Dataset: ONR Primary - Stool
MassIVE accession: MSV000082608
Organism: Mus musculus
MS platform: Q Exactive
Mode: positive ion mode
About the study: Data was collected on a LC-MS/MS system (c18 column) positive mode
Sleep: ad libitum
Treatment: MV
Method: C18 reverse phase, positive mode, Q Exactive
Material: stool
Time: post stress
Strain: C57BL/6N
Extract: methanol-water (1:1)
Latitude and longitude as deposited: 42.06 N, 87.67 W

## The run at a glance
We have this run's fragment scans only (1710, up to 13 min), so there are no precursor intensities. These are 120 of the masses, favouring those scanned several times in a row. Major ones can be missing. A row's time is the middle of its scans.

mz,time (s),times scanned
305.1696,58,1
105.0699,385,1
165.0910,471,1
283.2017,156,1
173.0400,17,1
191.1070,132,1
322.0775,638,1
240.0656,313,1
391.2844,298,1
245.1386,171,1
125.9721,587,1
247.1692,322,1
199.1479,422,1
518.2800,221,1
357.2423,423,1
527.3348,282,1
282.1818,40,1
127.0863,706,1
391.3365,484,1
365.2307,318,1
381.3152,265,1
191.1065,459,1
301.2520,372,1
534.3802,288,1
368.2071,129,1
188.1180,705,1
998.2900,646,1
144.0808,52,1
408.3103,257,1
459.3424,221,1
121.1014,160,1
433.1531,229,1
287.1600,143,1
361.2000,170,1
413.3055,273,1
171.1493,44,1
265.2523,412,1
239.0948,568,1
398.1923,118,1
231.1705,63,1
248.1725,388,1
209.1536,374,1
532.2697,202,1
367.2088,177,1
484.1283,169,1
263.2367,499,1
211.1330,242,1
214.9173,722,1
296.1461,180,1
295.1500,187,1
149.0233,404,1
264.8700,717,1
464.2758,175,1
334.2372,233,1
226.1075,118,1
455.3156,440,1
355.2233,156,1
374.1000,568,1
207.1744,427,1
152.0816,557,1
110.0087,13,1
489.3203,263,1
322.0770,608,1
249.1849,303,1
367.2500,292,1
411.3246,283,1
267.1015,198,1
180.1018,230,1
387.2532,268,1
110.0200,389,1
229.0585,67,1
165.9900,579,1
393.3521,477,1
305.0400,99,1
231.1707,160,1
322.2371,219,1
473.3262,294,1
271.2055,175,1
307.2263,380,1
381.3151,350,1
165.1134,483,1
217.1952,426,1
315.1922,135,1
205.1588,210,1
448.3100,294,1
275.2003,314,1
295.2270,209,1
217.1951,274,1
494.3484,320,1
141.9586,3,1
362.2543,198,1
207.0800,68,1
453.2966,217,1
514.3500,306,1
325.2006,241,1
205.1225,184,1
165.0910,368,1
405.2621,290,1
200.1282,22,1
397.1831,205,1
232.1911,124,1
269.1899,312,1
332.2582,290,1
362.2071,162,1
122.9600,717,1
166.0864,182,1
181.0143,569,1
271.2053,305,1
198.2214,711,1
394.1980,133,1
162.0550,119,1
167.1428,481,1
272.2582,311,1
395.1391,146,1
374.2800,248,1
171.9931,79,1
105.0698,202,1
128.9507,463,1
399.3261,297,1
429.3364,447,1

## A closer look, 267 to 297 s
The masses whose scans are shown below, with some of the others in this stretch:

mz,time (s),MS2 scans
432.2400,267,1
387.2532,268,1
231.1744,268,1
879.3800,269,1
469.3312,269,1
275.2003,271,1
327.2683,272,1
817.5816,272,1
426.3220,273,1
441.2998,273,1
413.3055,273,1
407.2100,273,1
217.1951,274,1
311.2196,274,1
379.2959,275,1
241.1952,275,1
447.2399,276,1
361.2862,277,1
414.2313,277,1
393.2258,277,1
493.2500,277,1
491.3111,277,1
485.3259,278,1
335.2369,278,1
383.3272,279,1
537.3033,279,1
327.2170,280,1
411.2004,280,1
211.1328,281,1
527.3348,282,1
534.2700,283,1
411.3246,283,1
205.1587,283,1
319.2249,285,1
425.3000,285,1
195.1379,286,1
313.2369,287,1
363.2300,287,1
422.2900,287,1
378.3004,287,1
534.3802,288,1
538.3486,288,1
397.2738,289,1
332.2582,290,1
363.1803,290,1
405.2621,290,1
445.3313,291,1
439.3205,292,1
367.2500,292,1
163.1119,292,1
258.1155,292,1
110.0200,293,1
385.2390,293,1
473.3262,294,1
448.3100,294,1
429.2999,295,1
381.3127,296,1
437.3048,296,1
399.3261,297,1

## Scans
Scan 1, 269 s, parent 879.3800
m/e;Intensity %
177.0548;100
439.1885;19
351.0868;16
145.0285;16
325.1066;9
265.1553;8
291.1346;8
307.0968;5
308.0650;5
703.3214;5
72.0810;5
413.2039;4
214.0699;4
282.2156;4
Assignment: Ion C48H55N4O12+, likely [M+H]+ of C48H54N4O12; structure open.
Assigned peaks: 439.1885: C27H25N3O3+• | 413.2039: C18H29N4O7+ | 325.1066: C19H17O5+ | 291.1346: C15H19N2O4+ | 265.1553: C14H21N2O3+ | 177.0548: C10H9O3+ | 145.0285: C9H5O2+ | 72.0810: C4H10N+

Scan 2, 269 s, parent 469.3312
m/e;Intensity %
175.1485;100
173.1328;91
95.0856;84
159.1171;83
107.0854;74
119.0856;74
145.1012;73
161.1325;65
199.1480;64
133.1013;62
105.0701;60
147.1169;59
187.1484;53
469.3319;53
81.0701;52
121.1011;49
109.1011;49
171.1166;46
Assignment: By mass alone: 173.1328 C13H17+, 171.1166 C13H15+, 161.1325 C12H17+, 159.1171 C12H15+, 147.1169 C11H15+, 145.1012 C11H13+, 133.1013 C10H13+, 121.1011 C9H13+, 119.0856 C9H11+, 109.1011 C8H13+, 107.0854 C8H11+, 105.0701 C8H9+, 95.0856 C7H11+, 81.0701 C6H9+.

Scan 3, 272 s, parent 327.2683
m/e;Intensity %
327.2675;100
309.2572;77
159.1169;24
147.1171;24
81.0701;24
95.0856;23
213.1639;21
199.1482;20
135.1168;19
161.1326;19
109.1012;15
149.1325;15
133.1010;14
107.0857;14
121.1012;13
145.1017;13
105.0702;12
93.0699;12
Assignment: Level 3: related to the [M+H-2H2O]+ ion of Lithocholic acid, CC(CCC(=O)O)C1CCC2C3CCC4CC(O)CCC4(C)C3CCC12C, with -CH2 (-14.0157 Da). Ion formula C23H35O+. Treat the relationship as a lead only.
Assigned peaks: 327.2675: C23H35O+ precursor | 309.2572: C23H33+ | 213.1639: C16H21+ | 199.1482: C15H19+ | 161.1326: C12H17+ | 159.1169: C12H15+ | 149.1325: C11H17+ | 147.1171: C11H15+ | 145.1017: C11H13+ | 135.1168: C10H15+ | 133.1010: C10H13+ | 121.1012: C9H13+ | 109.1012: C8H13+ | 107.0857: C8H11+ | 105.0702: C8H9+ | 95.0856: C7H11+ | 93.0699: C7H9+ | 81.0701: C6H9+

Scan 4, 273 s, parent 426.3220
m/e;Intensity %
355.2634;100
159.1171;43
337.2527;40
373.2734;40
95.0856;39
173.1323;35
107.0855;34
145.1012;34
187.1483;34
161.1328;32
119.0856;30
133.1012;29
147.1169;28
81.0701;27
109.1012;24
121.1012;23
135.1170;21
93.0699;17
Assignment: Likely Muricholic acid, CC(CCC(=O)O)C1CCC2C3C(O)C(O)C4CC(O)CCC4(C)C3CCC12C (C24H40O5, [M+NH4]+). Class: Steroids and steroid derivatives.
Assigned peaks: 373.2734: C24H37O3+ | 355.2634: C24H35O2+ | 337.2527: C24H33O+ | 187.1483: C14H19+ | 173.1323: C13H17+ | 161.1328: C12H17+ | 159.1171: C12H15+ | 147.1169: C11H15+ | 145.1012: C11H13+ | 135.1170: C10H15+ | 133.1012: C10H13+ | 121.1012: C9H13+ | 119.0856: C9H11+ | 109.1012: C8H13+ | 107.0855: C8H11+ | 95.0856: C7H11+ | 93.0699: C7H9+ | 81.0701: C6H9+
Chance of each structure for C24H40O5 [M+NH4]+: Muricholic acid, CC(CCC(=O)O)C1CCC2C3C(O)C(O)C4CC(O)CCC4(C)C3CCC12C 0.72 | CC(CCC(=O)O)C1CCC2C3C(O)CC4CC(O)CCC4(C)C3C(O)CC12C 0.05 | none of these 0.23

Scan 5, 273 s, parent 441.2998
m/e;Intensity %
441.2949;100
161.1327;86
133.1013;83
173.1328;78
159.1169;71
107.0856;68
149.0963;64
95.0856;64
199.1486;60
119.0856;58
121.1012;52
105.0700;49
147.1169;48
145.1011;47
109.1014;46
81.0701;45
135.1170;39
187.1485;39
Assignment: By mass alone: 173.1328 C13H17+, 161.1327 C12H17+, 159.1169 C12H15+, 149.0963 C10H13O+, 147.1169 C11H15+, 145.1011 C11H13+, 135.1170 C10H15+, 133.1013 C10H13+, 121.1012 C9H13+, 119.0856 C9H11+, 109.1014 C8H13+, 107.0856 C8H11+, 105.0700 C8H9+, 95.0856 C7H11+, 81.0701 C6H9+.

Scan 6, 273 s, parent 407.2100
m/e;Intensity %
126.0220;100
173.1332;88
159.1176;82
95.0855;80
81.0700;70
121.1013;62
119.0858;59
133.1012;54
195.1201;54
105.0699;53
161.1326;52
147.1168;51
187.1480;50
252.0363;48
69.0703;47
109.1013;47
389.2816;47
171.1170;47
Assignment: By mass alone: 173.1332 C13H17+, 171.1170 C13H15+, 161.1326 C12H17+, 147.1168 C11H15+, 133.1012 C10H13+, 121.1013 C9H13+, 119.0858 C9H11+, 109.1013 C8H13+, 105.0699 C8H9+, 95.0855 C7H11+, 81.0700 C6H9+, 69.0703 C5H9+.

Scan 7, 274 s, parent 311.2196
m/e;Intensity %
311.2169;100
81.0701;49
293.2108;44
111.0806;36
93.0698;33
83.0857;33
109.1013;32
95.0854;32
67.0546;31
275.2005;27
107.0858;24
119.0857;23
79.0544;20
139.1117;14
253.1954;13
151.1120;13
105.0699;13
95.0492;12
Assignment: By mass alone: 111.0806 C7H11O+, 109.1013 C8H13+, 107.0858 C8H11+, 105.0699 C8H9+, 95.0854 C7H11+, 95.0492 C6H7O+, 93.0698 C7H9+, 83.0857 C6H11+, 81.0701 C6H9+, 79.0544 C6H7+, 67.0546 C5H7+.

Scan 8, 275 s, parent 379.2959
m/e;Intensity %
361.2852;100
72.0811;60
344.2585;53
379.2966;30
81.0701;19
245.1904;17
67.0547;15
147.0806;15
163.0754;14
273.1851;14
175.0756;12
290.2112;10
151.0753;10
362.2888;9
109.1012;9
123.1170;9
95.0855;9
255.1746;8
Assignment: Ion C22H39N2O3+, likely [M+H]+ of C22H38N2O3; structure open.
Assigned peaks: 379.2966: C22H39N2O3+ precursor | 361.2852: C22H37N2O2+ | 344.2585: C22H34NO2+ | 290.2112: C18H28NO2+ | 245.1904: C17H25O+ | 175.0756: C11H11O2+ | 163.0754: C10H11O2+ | 151.0753: C9H11O2+ | 147.0806: C10H11O+ | 123.1170: C9H15+ | 109.1012: C8H13+ | 95.0855: C7H11+ | 81.0701: C6H9+ | 72.0811: C4H10N+ | 67.0547: C5H7+

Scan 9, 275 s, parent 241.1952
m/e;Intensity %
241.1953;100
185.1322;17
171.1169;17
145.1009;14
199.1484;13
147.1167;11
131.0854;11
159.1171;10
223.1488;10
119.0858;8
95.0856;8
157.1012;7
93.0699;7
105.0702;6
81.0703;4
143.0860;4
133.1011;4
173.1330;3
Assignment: Ion C18H25+, likely [M+H-2H2O]+ of C18H28O2; structure open.
Assigned peaks: 241.1953: C18H25+ precursor | 199.1484: C15H19+ | 185.1322: C14H17+ | 173.1330: C13H17+ | 171.1169: C13H15+ | 159.1171: C12H15+ | 157.1012: C12H13+ | 147.1167: C11H15+ | 145.1009: C11H13+ | 143.0860: C11H11+ | 133.1011: C10H13+ | 131.0854: C10H11+ | 119.0858: C9H11+ | 105.0702: C8H9+ | 95.0856: C7H11+ | 93.0699: C7H9+ | 81.0703: C6H9+
Chance of each structure: 19 norandrosterone, CC12CCC3C4CCC(O)CC4CCC3C1CCC2=O as [M+H-2H2O]+ 0.26 | CC1=C2CCC3C4=C(CCC3C2CC1)CC(O)CC4 as [M+H-H2O]+ 0.08 | CC12CCC3C4=C(CCCC4)CCC3C1CCC2=O as [M+H-H2O]+ 0.03 | none of these 0.63

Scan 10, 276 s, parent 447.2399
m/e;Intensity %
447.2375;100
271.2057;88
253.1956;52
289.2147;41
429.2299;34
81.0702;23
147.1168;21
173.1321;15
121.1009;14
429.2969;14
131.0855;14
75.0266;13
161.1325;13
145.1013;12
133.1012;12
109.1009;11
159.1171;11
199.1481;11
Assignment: Ranked ion formulas (unconfirmed): C26H31N4O3+ 0.14; C21H36N4NaO3S+ 0.08. Mass differences fit H2O to 429.2299. By mass alone: 173.1321 C13H17+, 161.1325 C12H17+, 159.1171 C12H15+, 147.1168 C11H15+, 145.1013 C11H13+, 133.1012 C10H13+, 131.0855 C10H11+, 121.1009 C9H13+, 109.1009 C8H13+, 81.0702 C6H9+.

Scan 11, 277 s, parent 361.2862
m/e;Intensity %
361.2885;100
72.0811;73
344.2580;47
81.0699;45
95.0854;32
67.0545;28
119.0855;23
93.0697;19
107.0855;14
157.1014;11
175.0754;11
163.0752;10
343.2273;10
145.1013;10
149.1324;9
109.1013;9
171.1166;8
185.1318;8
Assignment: Elutes with scan 8, and together they fit one molecule, C22H38N2O3, as [M+H]+ there and [M+H-H2O]+ here. Without that clue: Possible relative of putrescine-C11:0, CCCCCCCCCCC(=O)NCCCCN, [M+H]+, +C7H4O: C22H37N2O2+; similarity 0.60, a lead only. Ranked ion formulas (unconfirmed): C22H37N2O2+ 0.68. If C22H37N2O2+: fragment formulas: 344.2580 C22H34NO2+, 185.1318 C14H17+, 175.0754 C11H11O2+, 171.1166 C13H15+, 163.0752 C10H11O2+, 157.1014 C12H13+, 149.1324 C11H17+, 145.1013 C11H13+, 119.0855 C9H11+, 109.1013 C8H13+, 107.0855 C8H11+, 95.0854 C7H11+, 93.0697 C7H9+, 81.0699 C6H9+, 72.0811 C4H10N+, 67.0545 C5H7+.

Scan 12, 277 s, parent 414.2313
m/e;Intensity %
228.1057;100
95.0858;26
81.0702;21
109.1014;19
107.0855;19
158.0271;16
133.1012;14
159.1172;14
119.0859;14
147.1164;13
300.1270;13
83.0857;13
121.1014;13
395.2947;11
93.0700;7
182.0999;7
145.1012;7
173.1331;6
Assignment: Ranked ion formulas (unconfirmed): C21H36NO5S+ 0.75. If right, neutral C21H35NO5S, [M+H]+. If C21H36NO5S+: assigned ions: 300.1270 C14H22NO4S+, 228.1057 C11H18NO2S+, 182.0999 C10H16NS+, 173.1331 C13H17+, 159.1172 C12H15+, 158.0271 C6H8NO2S+, 147.1164 C11H15+, 145.1012 C11H13+, 133.1012 C10H13+, 121.1014 C9H13+, 119.0859 C9H11+, 109.1014 C8H13+, 107.0855 C8H11+, 95.0858 C7H11+, 93.0700 C7H9+, 83.0857 C6H11+, 81.0702 C6H9+.

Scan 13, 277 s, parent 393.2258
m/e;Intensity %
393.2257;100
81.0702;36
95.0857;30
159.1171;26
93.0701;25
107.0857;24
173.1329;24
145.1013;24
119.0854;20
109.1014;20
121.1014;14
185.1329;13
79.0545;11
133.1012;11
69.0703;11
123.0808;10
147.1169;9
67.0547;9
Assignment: Ion formula probably C22H33O6+. This scan alone may not settle the call.
Assigned peaks: 393.2257: C22H33O6+ precursor | 185.1329: C14H17+ | 173.1329: C13H17+ | 159.1171: C12H15+ | 147.1169: C11H15+ | 145.1013: C11H13+ | 133.1012: C10H13+ | 123.0808: C8H11O+ | 121.1014: C9H13+ | 119.0854: C9H11+ | 109.1014: C8H13+ | 107.0857: C8H11+ | 95.0857: C7H11+ | 93.0701: C7H9+ | 81.0702: C6H9+ | 79.0545: C6H7+ | 69.0703: C5H9+ | 67.0547: C5H7+
Chance of each structure: CC(=O)OC1CC2C(C)(C)CCCC2(C)C2CCC3C(=O)OC4OC(O)C12C43 as [M+H]+ 0.12 | Forskolin, C=CC1(C)CC(=O)C2(O)C(C)(O1)C(OC(C)=O)C(O)C1C(C)(C)CCC(O)C12C as [M+H-H2O]+ 0.06 | none of these 0.82

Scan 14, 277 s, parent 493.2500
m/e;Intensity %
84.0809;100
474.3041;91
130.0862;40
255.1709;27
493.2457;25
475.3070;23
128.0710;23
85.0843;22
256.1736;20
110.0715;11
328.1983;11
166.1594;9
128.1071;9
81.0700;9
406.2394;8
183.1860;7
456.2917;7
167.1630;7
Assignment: By mass alone: 166.1594 C11H20N+, 130.0862 C6H12NO2+, 128.1071 C7H14NO+, 128.0710 C6H10NO2+, 110.0715 C5H8N3+, 84.0809 C5H10N+, 81.0700 C6H9+. Commonly read as 84.0809 (lysine or pipecolate immonium), though other structures fit.

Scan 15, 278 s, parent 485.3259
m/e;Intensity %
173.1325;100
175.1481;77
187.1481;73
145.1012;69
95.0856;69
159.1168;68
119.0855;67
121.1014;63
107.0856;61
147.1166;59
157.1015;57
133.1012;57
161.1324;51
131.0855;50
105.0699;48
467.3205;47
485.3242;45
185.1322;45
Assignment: Ion C30H45O5+, likely [M+H]+ of C30H44O5; structure open.
Assigned peaks: 485.3242: C30H45O5+ precursor | 187.1481: C14H19+ | 185.1322: C14H17+ | 175.1481: C13H19+ | 173.1325: C13H17+ | 161.1324: C12H17+ | 159.1168: C12H15+ | 157.1015: C12H13+ | 147.1166: C11H15+ | 145.1012: C11H13+ | 133.1012: C10H13+ | 131.0855: C10H11+ | 121.1014: C9H13+ | 119.0855: C9H11+ | 107.0856: C8H11+ | 105.0699: C8H9+ | 95.0856: C7H11+

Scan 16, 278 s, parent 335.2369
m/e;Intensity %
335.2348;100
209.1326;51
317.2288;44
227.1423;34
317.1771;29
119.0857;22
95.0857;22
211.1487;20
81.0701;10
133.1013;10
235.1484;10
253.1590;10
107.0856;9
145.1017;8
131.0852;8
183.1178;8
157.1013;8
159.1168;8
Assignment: By mass alone: 159.1168 C12H15+, 157.1013 C12H13+, 145.1017 C11H13+, 133.1013 C10H13+, 131.0852 C10H11+, 119.0857 C9H11+, 107.0856 C8H11+, 95.0857 C7H11+, 81.0701 C6H9+.

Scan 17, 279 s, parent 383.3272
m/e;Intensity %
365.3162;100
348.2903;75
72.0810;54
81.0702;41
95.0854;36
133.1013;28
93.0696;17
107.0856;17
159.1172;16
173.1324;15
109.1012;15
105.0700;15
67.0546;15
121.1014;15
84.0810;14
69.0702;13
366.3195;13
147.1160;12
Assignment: Ion C22H43N2O3+, likely [M+H]+ of C22H42N2O3; structure open.
Assigned peaks: 365.3162: C22H41N2O2+ | 348.2903: C22H38NO2+ | 173.1324: C13H17+ | 159.1172: C12H15+ | 147.1160: C11H15+ | 133.1013: C10H13+ | 121.1014: C9H13+ | 109.1012: C8H13+ | 107.0856: C8H11+ | 105.0700: C8H9+ | 95.0854: C7H11+ | 93.0696: C7H9+ | 84.0810: C5H10N+ | 81.0702: C6H9+ | 72.0810: C4H10N+ | 69.0702: C5H9+ | 67.0546: C5H7+

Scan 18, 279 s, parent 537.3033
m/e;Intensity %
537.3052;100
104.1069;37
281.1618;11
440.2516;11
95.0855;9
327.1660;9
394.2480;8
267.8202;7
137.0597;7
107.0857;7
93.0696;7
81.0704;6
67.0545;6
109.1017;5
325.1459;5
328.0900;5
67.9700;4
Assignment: Ion C28H42N4NaO5+, likely [M+Na]+ of C28H42N4O5; structure open. This ion alone may not settle the call.
Assigned peaks: 537.3052: C28H42N4NaO5+ precursor | 440.2516: C23H35N3NaO4+ | 328.0900: C14H15N3NaO5+ | 327.1660: C14H23N4O5+ | 137.0597: C8H9O2+ | 109.1017: C8H13+ | 107.0857: C8H11+ | 104.1069: C5H14NO+ | 95.0855: C7H11+ | 93.0696: C7H9+ | 81.0704: C6H9+ | 67.0545: C5H7+

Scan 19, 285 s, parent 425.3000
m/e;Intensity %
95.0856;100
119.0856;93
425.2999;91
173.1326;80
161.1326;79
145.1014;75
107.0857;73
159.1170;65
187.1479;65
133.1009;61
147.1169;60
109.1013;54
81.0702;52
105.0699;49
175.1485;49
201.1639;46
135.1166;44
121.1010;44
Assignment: Level 4: C23H40N2O5 | [M+H]+.
Assigned peaks: 425.2999: C23H41N2O5+ precursor | 201.1639: C15H21+ | 187.1479: C14H19+ | 175.1485: C13H19+ | 173.1326: C13H17+ | 161.1326: C12H17+ | 159.1170: C12H15+ | 147.1169: C11H15+ | 145.1014: C11H13+ | 135.1166: C10H15+ | 133.1009: C10H13+ | 121.1010: C9H13+ | 119.0856: C9H11+ | 109.1013: C8H13+ | 107.0857: C8H11+ | 105.0699: C8H9+ | 95.0856: C7H11+ | 81.0702: C6H9+

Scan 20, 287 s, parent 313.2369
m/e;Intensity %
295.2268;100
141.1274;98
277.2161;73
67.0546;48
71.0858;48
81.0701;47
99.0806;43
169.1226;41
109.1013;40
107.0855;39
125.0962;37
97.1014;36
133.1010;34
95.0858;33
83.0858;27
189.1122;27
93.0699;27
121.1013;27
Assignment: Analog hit: FA 18:3;O | [M+H]+ | delta +18.0106 | +H2O. Ion formula C18H33O4+. Most simply water added: a hydrated form, or a less dehydrated ion of the same compound, position undetermined. The link is tentative.
Assigned peaks: 295.2268: C18H31O3+ | 277.2161: C18H29O2+ | 169.1226: C10H17O2+ | 141.1274: C9H17O+ | 133.1010: C10H13+ | 125.0962: C8H13O+ | 121.1013: C9H13+ | 109.1013: C8H13+ | 107.0855: C8H11+ | 99.0806: C6H11O+ | 97.1014: C7H13+ | 95.0858: C7H11+ | 93.0699: C7H9+ | 83.0858: C6H11+ | 81.0701: C6H9+ | 71.0858: C5H11+ | 67.0546: C5H7+

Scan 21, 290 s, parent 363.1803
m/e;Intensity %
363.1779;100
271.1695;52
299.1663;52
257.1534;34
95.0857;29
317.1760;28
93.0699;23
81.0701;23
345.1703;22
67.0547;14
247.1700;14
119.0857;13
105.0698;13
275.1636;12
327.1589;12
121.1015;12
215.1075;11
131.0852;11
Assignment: Mass differences fit H2O to 345.1703, 2 H2O to 327.1589, CH2O2 to 317.1760. By mass alone: 131.0852 C10H11+, 121.1015 C9H13+, 119.0857 C9H11+, 105.0698 C8H9+, 95.0857 C7H11+, 93.0699 C7H9+, 81.0701 C6H9+, 67.0547 C5H7+.

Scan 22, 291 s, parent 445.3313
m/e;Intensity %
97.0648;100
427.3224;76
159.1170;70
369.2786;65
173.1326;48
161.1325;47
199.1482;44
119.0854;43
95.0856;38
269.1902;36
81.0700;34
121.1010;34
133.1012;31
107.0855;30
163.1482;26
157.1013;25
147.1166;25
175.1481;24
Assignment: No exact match. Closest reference: 9-acetyl-17-hydroxy-10,14-dimethyl-20-oxahexacyclo[11.9.0.0<2,10>.0<4,9>.0<14, 19>.0<19,21>]docosane, CC(=O)C12CCCCC1CC1C3CC4OC45CC(O)CCC5(C)C3CCC12C ([M+H]+ 387.2894), shifted by +58.0419 (+C3H6O). So [M+H]+ of C28H44O4. The formula is firmer than the structure.
Assigned peaks: 427.3224: C28H43O3+ | 369.2786: C25H37O2+ | 269.1902: C19H25O+ | 199.1482: C15H19+ | 175.1481: C13H19+ | 173.1326: C13H17+ | 161.1325: C12H17+ | 159.1170: C12H15+ | 157.1013: C12H13+ | 147.1166: C11H15+ | 133.1012: C10H13+ | 121.1010: C9H13+ | 119.0854: C9H11+ | 107.0855: C8H11+ | 95.0856: C7H11+ | 81.0700: C6H9+

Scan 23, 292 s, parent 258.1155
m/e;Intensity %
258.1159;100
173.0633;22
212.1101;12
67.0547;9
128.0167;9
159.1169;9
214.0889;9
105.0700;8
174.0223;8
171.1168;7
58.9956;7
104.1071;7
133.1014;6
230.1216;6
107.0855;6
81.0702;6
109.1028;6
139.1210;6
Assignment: Formula only (level 4): ion C12H20NO3S+; adduct uncertain.
Assigned peaks: 258.1159: C12H20NO3S+ precursor | 230.1216: C11H20NO2S+ | 214.0889: C10H16NO2S+ | 212.1101: C11H18NOS+ | 174.0223: C6H8NO3S+ | 173.0633: C8H13O2S+ | 159.1169: C12H15+ | 133.1014: C10H13+ | 128.0167: C5H6NOS+ | 107.0855: C8H11+ | 105.0700: C8H9+ | 104.1071: C5H14NO+ | 81.0702: C6H9+ | 67.0547: C5H7+ | 58.9956: C2H3S+

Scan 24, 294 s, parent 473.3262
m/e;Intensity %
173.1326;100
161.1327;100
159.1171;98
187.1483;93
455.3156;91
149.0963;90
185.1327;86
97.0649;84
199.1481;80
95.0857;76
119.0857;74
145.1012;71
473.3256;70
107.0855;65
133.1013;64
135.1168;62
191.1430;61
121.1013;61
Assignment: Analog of ilexgeninA (CC1CCC2(C(=O)O)CCC3(C)C(=CCC4C5(C)CCC(O)C(C)(C(=O)O)C5CCC43C)C2C1(C)O); mass difference -30.0106, -CH2O. Formula C29H44O5, [M+H]+. The link is tentative.
Assigned peaks: 473.3256: C29H45O5+ precursor | 455.3156: C29H43O4+ | 199.1481: C15H19+ | 191.1430: C13H19O+ | 187.1483: C14H19+ | 185.1327: C14H17+ | 173.1326: C13H17+ | 161.1327: C12H17+ | 159.1171: C12H15+ | 145.1012: C11H13+ | 135.1168: C10H15+ | 133.1013: C10H13+ | 121.1013: C9H13+ | 119.0857: C9H11+ | 107.0855: C8H11+ | 95.0857: C7H11+

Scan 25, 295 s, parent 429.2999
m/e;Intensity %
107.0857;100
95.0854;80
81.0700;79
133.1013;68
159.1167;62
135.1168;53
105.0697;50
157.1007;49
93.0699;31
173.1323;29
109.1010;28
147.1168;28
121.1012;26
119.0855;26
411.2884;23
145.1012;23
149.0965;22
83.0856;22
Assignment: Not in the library, but it fragments like Methyl glycyrrhetinate (COC(=O)C1(C)CCC2(C)CCC3(C)C(=CC(=O)C4C5(C)CCC(O)C(C)(C)C5CCC43C)C2C1) offset by -56.0626 = -C4H8. So [M+H]+ of C27H40O4. Treat the relationship as a lead only.
Assigned peaks: 173.1323: C13H17+ | 159.1167: C12H15+ | 157.1007: C12H13+ | 149.0965: C10H13O+ | 147.1168: C11H15+ | 145.1012: C11H13+ | 135.1168: C10H15+ | 133.1013: C10H13+ | 121.1012: C9H13+ | 119.0855: C9H11+ | 109.1010: C8H13+ | 107.0857: C8H11+ | 105.0697: C8H9+ | 95.0854: C7H11+ | 93.0699: C7H9+ | 83.0856: C6H11+ | 81.0700: C6H9+

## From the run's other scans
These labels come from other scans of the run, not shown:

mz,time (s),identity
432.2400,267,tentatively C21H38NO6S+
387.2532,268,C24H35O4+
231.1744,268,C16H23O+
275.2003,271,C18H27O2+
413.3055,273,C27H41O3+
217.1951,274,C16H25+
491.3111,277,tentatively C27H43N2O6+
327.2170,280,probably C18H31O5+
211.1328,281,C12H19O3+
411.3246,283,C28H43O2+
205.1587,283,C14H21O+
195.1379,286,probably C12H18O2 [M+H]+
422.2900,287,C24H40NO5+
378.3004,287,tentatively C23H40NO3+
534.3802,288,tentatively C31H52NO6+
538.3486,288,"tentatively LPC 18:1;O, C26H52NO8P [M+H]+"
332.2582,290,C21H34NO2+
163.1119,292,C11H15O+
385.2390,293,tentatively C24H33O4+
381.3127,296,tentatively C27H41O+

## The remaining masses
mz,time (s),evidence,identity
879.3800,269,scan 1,probably C48H54N4O12 [M+H]+
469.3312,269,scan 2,no label
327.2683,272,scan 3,C23H35O+
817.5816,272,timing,probably [2M+H]+ of the molecule that gives 426.3220 (likely Muricholic acid)
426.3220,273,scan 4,"likely Muricholic acid, C24H40O5 [M+NH4]+"
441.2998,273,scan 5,no label
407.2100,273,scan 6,no label
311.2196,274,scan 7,no label
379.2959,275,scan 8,probably C22H38N2O3 [M+H]+
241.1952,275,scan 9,probably C18H28O2 [M+H-2H2O]+
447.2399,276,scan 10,no label
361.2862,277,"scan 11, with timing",probably [M+H-H2O]+ of the molecule that gives 379.2959 (C22H38N2O3)
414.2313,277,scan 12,no label
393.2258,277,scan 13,tentatively C22H33O6+
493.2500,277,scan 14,no label
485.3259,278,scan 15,probably C30H44O5 [M+H]+
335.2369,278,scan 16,no label
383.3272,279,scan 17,probably C22H42N2O3 [M+H]+
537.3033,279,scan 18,probably C28H42N4O5 [M+Na]+
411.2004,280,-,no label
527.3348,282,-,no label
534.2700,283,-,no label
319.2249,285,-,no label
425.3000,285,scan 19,probably C23H40N2O5 [M+H]+
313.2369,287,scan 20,C18H33O4+
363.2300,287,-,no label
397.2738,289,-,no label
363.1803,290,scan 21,no label
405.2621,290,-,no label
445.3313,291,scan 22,probably C28H44O4 [M+H]+
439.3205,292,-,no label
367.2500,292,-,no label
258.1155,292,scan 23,C12H20NO3S+
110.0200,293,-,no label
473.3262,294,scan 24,probably C29H44O5 [M+H]+
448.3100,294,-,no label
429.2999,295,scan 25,probably C27H40O4 [M+H]+
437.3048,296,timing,probably [M+H-2H2O]+ of the molecule that gives 473.3262 (C29H44O5)
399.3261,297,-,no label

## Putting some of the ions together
- At 273 s, 2 masses probably come from one molecule, likely Muricholic acid (C24H40O5): 426.3220 [M+NH4]+ and 817.5816 [2M+H]+.
- At 275 s, 2 masses probably come from one molecule, C22H38N2O3: 379.2959 [M+H]+ and 361.2862 [M+H-H2O]+.
- At 294 s, 2 masses probably come from one molecule, C29H44O5: 473.3262 [M+H]+ and 437.3048 [M+H-2H2O]+.